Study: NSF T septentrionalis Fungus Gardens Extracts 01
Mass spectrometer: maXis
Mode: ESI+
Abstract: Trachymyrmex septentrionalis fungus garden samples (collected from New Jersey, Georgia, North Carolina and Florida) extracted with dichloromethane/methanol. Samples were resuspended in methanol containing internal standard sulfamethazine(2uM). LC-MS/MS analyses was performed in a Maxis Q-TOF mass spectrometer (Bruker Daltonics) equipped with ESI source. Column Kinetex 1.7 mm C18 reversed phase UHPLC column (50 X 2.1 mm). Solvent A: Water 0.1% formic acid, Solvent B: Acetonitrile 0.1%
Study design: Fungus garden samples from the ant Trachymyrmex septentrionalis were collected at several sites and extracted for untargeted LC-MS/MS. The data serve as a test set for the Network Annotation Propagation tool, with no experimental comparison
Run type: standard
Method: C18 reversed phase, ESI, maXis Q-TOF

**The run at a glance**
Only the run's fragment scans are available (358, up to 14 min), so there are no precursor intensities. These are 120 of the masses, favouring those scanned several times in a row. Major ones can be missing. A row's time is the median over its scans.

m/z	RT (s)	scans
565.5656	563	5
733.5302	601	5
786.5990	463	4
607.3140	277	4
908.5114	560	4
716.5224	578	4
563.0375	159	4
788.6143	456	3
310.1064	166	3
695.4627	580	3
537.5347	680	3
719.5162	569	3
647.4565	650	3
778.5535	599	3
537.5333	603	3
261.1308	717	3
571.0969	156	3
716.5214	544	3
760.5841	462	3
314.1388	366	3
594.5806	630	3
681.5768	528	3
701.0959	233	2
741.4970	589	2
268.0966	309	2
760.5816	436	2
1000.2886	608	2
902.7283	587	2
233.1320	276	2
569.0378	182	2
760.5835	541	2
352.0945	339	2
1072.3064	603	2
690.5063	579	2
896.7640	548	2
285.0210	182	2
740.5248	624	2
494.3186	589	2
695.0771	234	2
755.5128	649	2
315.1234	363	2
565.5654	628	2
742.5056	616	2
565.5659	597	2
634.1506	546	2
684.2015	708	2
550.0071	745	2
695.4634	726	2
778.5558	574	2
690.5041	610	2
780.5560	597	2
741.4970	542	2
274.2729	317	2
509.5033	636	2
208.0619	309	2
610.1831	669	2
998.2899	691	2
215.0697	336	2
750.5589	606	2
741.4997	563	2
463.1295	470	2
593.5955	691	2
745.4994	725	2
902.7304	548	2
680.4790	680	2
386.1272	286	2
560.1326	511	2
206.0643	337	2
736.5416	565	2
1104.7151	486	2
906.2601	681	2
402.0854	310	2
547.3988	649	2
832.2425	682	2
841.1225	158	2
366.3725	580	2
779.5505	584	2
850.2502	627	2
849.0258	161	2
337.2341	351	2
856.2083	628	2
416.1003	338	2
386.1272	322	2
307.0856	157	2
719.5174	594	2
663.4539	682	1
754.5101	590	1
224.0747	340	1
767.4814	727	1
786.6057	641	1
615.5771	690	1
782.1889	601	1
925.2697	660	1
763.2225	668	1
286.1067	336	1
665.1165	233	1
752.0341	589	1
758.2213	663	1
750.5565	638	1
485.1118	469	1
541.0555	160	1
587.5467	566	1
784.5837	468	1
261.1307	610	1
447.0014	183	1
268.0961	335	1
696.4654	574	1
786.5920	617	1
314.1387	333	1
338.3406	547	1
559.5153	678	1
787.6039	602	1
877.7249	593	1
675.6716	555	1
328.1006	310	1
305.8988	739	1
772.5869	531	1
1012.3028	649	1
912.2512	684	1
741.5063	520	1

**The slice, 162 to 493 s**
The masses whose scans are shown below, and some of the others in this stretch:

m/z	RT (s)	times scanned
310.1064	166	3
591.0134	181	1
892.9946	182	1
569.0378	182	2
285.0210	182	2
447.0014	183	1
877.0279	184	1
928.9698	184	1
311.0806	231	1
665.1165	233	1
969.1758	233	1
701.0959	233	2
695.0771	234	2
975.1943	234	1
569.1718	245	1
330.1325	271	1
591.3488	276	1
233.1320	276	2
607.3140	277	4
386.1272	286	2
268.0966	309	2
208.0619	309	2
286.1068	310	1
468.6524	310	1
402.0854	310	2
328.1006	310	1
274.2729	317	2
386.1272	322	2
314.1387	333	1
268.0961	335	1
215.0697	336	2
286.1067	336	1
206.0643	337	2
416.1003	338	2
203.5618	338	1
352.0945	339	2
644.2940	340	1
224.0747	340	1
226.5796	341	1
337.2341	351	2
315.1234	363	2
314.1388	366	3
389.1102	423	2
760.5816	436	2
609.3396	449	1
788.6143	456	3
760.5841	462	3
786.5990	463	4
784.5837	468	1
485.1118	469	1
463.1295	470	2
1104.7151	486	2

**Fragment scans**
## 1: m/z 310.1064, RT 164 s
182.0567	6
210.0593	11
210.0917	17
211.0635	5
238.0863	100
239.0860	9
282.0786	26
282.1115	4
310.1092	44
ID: Ranked ion formulas (unconfirmed): C18H16NO4+ 0.67. If C18H16NO4+: fragments: 282.1115 C17H16NO3+, 238.0863 C15H12NO2+, 210.0917 C14H12NO+.

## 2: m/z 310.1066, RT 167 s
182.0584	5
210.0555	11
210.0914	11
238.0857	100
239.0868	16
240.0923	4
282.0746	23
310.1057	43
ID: Tentative composition C18H16NO4+.
Peak assignments:
  210.0555 = C13H8NO2+
  210.0914 = C14H12NO+
  238.0857 = C15H12NO2+ (C3H4O2 lost)
  282.0746 = C16H12NO4+ (C2H4 lost)
  310.1057 = precursor

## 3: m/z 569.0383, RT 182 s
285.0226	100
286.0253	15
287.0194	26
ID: The ion at 285.0226 would be the monomer if this is a proton-bound dimer. Ranked ion formulas (unconfirmed): C20H18NaO18+ 0.21.

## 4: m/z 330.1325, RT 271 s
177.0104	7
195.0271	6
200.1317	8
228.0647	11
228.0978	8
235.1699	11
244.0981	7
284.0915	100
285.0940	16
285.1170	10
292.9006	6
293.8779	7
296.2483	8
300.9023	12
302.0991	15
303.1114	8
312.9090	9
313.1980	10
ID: Likely formula C18H19NO5 ([M+H]+, ion C18H20NO5+). This scan alone may not settle the call.
Peak assignments:
  228.0647 = C13H10NO3+
  284.0915 = C16H14NO4+ (C2H6O lost)

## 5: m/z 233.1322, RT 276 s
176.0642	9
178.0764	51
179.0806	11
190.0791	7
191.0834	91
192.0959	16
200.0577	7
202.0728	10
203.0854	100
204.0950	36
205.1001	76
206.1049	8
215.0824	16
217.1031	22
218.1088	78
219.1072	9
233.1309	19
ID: Tentative composition C18H17+. This scan alone may not settle the call.
Peak assignments:
  203.0854 = C16H11+ (C2H6 lost)
  205.1001 = C16H13+ (C2H4 lost)
  218.1088 = C17H14+•
  233.1309 = precursor

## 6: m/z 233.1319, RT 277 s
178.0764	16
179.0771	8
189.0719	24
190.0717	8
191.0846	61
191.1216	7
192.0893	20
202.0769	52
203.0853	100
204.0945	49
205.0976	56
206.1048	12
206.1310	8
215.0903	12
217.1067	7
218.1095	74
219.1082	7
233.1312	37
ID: Tentative composition C18H17+. This scan alone may not settle the call.

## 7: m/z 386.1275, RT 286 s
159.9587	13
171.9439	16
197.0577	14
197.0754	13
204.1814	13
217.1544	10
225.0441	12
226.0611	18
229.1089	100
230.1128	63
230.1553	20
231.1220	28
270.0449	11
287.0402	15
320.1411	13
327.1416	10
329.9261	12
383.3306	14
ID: Ion formula C18H20N5O3S+; adduct and structure open. This scan alone may not settle the call.
Chance of each structure for C18H19N5O3S [M+H]+:
  COc1ccc(C)c(Nc2nccnc2NS(=O)(=O)c2cccc(N)c2)c1 15%
  Nc1ccc(S(=O)(=O)Nc2nc3ccccc3nc2N2CCOCC2)cc1 4%
  something else 81%
Peak assignments:
  226.0611 = C12H8N3O2+
  229.1089 = C12H13N4O+
  230.1128 = C15H18S+•
  270.0449 = C12H8N5OS+

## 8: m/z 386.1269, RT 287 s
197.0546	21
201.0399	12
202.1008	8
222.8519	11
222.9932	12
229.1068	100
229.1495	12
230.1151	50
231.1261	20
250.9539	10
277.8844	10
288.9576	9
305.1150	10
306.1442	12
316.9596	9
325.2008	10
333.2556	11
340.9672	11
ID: Tentative composition C18H20N5O3S+. This scan alone may not settle the call.

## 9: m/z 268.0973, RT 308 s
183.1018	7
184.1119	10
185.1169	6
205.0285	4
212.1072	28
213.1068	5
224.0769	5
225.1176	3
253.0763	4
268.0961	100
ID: Tentative composition C16H14NO3+. This scan alone may not settle the call.
Peak assignments:
  184.1119 = C13H14N+ (C3O3 lost)
  212.1072 = C14H14NO+ (C2O2 lost)
  268.0961 = precursor

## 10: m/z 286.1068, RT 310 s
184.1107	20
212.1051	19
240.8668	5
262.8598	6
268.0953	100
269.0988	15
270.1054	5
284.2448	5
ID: Likely formula C16H15NO4 ([M+H]+, ion C16H16NO4+). This scan alone may not settle the call.
Chance of each structure for C16H15NO4 [M+H]+:
  Coumarin 343, O=C(O)c1cc2cc3c4c(c2oc1=O)CCCN4CCC3 24%
  something else 76%
Peak assignments:
  268.0953 = C16H14NO3+ (H2O lost)

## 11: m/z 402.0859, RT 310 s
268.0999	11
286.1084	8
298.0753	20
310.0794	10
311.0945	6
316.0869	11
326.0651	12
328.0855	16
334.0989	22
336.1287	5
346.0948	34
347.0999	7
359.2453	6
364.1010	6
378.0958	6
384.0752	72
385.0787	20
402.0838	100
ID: Neutral losses: H2O to 384.0752, C2H2O3 to 328.0855, C3H2O3 to 316.0869.

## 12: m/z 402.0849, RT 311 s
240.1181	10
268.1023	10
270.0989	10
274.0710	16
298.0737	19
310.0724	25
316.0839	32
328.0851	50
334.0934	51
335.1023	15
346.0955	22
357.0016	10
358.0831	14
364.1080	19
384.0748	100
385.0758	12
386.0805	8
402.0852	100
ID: Ranked ion formulas (unconfirmed): C19H17ClN3O5+ 0.22. Neutral losses: H2O to 384.0748, C2H2O3 to 328.0851, C3H2O3 to 316.0839.

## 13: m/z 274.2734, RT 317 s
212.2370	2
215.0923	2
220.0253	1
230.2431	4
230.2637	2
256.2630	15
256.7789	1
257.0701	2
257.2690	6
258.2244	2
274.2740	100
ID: Ion formula C16H36NO2+; adduct and structure open. This scan alone may not settle the call.

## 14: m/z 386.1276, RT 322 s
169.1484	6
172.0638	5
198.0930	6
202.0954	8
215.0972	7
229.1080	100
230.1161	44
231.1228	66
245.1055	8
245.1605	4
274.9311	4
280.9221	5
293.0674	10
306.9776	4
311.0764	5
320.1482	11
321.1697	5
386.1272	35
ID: Likely formula C18H19N5O3S ([M+H]+, ion C18H20N5O3S+).
Chance of each structure for C18H19N5O3S [M+H]+:
  Nc1ccc(S(=O)(=O)Nc2nc3ccccc3nc2N2CCOCC2)cc1 21%
  something else 79%
Peak assignments:
  229.1080 = C12H13N4O+
  230.1161 = C12H14N4O+•
  231.1228 = C12H15N4O+
  293.0674 = C15H9N4O3+
  386.1272 = precursor

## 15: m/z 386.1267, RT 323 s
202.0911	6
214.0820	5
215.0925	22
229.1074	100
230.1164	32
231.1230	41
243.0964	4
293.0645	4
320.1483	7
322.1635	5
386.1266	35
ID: Likely formula C18H19N5O3S ([M+H]+, ion C18H20N5O3S+).
Chance of each structure for C18H19N5O3S [M+H]+:
  Nc1ccc(S(=O)(=O)Nc2nc3ccccc3nc2N2CCOCC2)cc1 22%
  something else 78%
Peak assignments:
  215.0925 = C11H11N4O+
  229.1074 = C12H13N4O+
  231.1230 = C12H15N4O+
  386.1266 = precursor

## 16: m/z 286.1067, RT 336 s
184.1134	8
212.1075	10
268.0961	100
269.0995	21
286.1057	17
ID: [M+H]+ of C16H15NO4, probably Coumarin 343, O=C(O)c1cc2cc3c4c(c2oc1=O)CCCN4CCC3. Likely class: Coumarins and derivatives.
Chance of each structure for C16H15NO4 [M+H]+:
  Coumarin 343, O=C(O)c1cc2cc3c4c(c2oc1=O)CCCN4CCC3 82%
  something else 18%
Peak assignments:
  212.1075 = C14H14NO+ (C2H2O3 lost)
  268.0961 = C16H14NO3+ (H2O lost)
  286.1057 = precursor

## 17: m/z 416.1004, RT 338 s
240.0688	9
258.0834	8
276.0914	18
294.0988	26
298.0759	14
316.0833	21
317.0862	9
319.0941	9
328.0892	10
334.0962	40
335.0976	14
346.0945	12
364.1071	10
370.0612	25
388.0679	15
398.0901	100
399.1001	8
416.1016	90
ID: Neutral losses: H2O to 398.0901, C2H4 to 388.0679.

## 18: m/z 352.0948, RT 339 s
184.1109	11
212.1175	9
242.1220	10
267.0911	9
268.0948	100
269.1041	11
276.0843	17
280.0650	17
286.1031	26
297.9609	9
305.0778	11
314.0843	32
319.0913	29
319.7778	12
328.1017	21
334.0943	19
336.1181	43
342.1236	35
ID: Tentative composition C18H19KNO4+. This scan alone may not settle the call. Some main peaks are unassigned, so the spectrum may be mixed.

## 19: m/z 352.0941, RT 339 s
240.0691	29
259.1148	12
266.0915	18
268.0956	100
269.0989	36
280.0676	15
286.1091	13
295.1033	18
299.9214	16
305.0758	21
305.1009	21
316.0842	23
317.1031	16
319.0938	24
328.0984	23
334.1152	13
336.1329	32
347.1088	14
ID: Tentative composition C18H19KNO4+. This scan alone may not settle the call. Some main peaks are unassigned, so the spectrum may be mixed.

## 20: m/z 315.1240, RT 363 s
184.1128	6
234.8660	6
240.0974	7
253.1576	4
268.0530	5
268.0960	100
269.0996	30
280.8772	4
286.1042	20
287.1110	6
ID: Tentative composition C18H19O5+. This scan alone may not settle the call. Some main peaks are unassigned, so the spectrum may be mixed.

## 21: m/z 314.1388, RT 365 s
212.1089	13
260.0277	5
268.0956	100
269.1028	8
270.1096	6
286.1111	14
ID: [M+H]+ of C18H19NO4, probably Coumarin 314, CCOC(=O)c1cc2cc3c4c(c2oc1=O)CCCN4CCC3. This scan alone may not settle the call.
Chance of each structure for C18H19NO4 [M+H]+:
  Coumarin 314, CCOC(=O)c1cc2cc3c4c(c2oc1=O)CCCN4CCC3 89%
  something else 11%
Peak assignments:
  268.0956 = C16H14NO3+ (C2H6O lost)

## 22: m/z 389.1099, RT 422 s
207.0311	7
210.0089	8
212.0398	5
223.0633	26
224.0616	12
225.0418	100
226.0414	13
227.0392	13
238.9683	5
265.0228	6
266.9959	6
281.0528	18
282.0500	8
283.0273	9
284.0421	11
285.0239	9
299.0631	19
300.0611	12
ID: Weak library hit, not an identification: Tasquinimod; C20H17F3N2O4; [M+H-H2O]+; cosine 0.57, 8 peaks.

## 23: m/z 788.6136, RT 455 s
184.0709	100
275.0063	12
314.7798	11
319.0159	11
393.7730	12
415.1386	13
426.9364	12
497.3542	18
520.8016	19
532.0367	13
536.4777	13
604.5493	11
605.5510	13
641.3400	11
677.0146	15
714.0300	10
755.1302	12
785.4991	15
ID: Tentative composition C44H87NO8P+.

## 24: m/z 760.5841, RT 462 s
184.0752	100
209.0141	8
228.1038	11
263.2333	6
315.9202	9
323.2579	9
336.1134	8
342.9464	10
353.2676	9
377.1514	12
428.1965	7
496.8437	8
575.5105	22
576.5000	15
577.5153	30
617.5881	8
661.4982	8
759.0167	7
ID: Likely the lipid PC 34:1 (C42H82NO8P, [M+H]+).
Peak assignments:
  184.0752 = C12H10NO+
  323.2579 = C20H35O3+
  353.2676 = C21H37O4+
  576.5000 = C36H66NO4+
  617.5881 = C41H77O3+
  661.4982 = C40H70O5P+

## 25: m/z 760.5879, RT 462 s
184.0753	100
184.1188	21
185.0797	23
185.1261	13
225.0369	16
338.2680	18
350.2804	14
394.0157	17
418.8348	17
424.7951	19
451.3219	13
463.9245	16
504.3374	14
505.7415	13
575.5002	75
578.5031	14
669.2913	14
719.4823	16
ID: Ion formula C42H83NO8P+; adduct and structure open. This scan alone may not settle the call.

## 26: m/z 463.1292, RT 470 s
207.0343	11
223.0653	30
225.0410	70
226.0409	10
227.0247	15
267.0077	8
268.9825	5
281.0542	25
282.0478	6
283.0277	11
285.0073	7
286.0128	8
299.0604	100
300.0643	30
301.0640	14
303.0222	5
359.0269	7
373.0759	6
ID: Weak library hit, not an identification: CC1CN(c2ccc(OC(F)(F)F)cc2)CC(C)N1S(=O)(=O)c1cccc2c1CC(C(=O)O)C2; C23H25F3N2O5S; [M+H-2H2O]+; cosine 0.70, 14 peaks.

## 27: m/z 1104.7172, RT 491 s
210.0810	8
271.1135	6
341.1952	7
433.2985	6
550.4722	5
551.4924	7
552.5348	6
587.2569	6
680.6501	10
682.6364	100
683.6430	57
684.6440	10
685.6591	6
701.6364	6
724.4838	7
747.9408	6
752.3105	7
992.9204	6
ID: Likely formula C54H106NO19P ([M+H]+, ion C54H107NO19P+).
Chance of each structure for C54H106NO19P [M+H]+:
  MIPC-D (C24), CCCCCCCCCCCCCCCCCCCCCC(O)C(O)C(=O)NC(COP(=O)(O)OC1C(O)C(O)C(O)C(O)C1OC1OC(CO)C(O)C(O)C1O)C(O)C(O)CCCCCCCCCCCCCC 29%
  something else 71%
Peak assignments:
  341.1952 = C18H29O6+
  682.6364 = C42H84NO5+
  683.6430 = C43H88O3P+
  685.6591 = C43H90O3P+
  724.4838 = C36H70NO13+
  752.3105 = C29H55NO19P+

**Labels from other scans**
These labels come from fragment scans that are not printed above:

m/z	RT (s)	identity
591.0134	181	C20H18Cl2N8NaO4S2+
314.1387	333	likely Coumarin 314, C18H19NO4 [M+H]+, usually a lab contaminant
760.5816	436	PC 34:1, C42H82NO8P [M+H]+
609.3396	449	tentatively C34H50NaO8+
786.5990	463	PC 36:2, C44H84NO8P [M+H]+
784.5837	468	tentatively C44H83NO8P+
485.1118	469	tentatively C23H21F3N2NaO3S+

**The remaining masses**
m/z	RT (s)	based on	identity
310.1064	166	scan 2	tentatively C18H16NO4+
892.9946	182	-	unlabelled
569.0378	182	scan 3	unlabelled
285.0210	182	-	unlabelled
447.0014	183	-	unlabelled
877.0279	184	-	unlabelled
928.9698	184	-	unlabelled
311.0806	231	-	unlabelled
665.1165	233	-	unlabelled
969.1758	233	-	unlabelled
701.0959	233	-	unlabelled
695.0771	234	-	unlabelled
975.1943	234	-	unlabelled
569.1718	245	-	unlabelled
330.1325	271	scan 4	probably C18H19NO5 [M+H]+
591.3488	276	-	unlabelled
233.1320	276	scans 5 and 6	tentatively C18H17+
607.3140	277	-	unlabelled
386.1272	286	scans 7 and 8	probably C18H20N5O3S+
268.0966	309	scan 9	tentatively C16H14NO3+
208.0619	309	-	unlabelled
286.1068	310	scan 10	probably C16H15NO4 [M+H]+
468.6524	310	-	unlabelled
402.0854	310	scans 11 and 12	unlabelled
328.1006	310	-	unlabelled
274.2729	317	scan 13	probably C16H36NO2+
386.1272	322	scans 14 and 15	probably C18H19N5O3S [M+H]+
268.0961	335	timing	probably [M+H-H2O]+ of the molecule that gives 286.1067 (likely Coumarin 343), usually a lab contaminant
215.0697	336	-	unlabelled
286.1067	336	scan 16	likely Coumarin 343, C16H15NO4 [M+H]+, usually a lab contaminant
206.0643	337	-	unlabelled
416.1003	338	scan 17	unlabelled
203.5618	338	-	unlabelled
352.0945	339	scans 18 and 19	tentatively C18H19KNO4+ (the spectrum may be mixed)
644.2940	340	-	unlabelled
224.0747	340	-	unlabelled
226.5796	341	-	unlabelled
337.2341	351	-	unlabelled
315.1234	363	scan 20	tentatively C18H19O5+ (the spectrum may be mixed)
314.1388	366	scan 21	likely Coumarin 314, C18H19NO4 [M+H]+, usually a lab contaminant
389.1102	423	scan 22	unlabelled
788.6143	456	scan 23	tentatively C44H87NO8P+
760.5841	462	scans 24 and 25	likely PC 34:1, C42H82NO8P [M+H]+
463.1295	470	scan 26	unlabelled
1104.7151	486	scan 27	probably C54H106NO19P [M+H]+

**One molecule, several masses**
- At 336 s, 2 masses probably come from one molecule, likely Coumarin 343 (C16H15NO4), usually a lab contaminant: 286.1067 [M+H]+ and 268.0961 [M+H-H2O]+.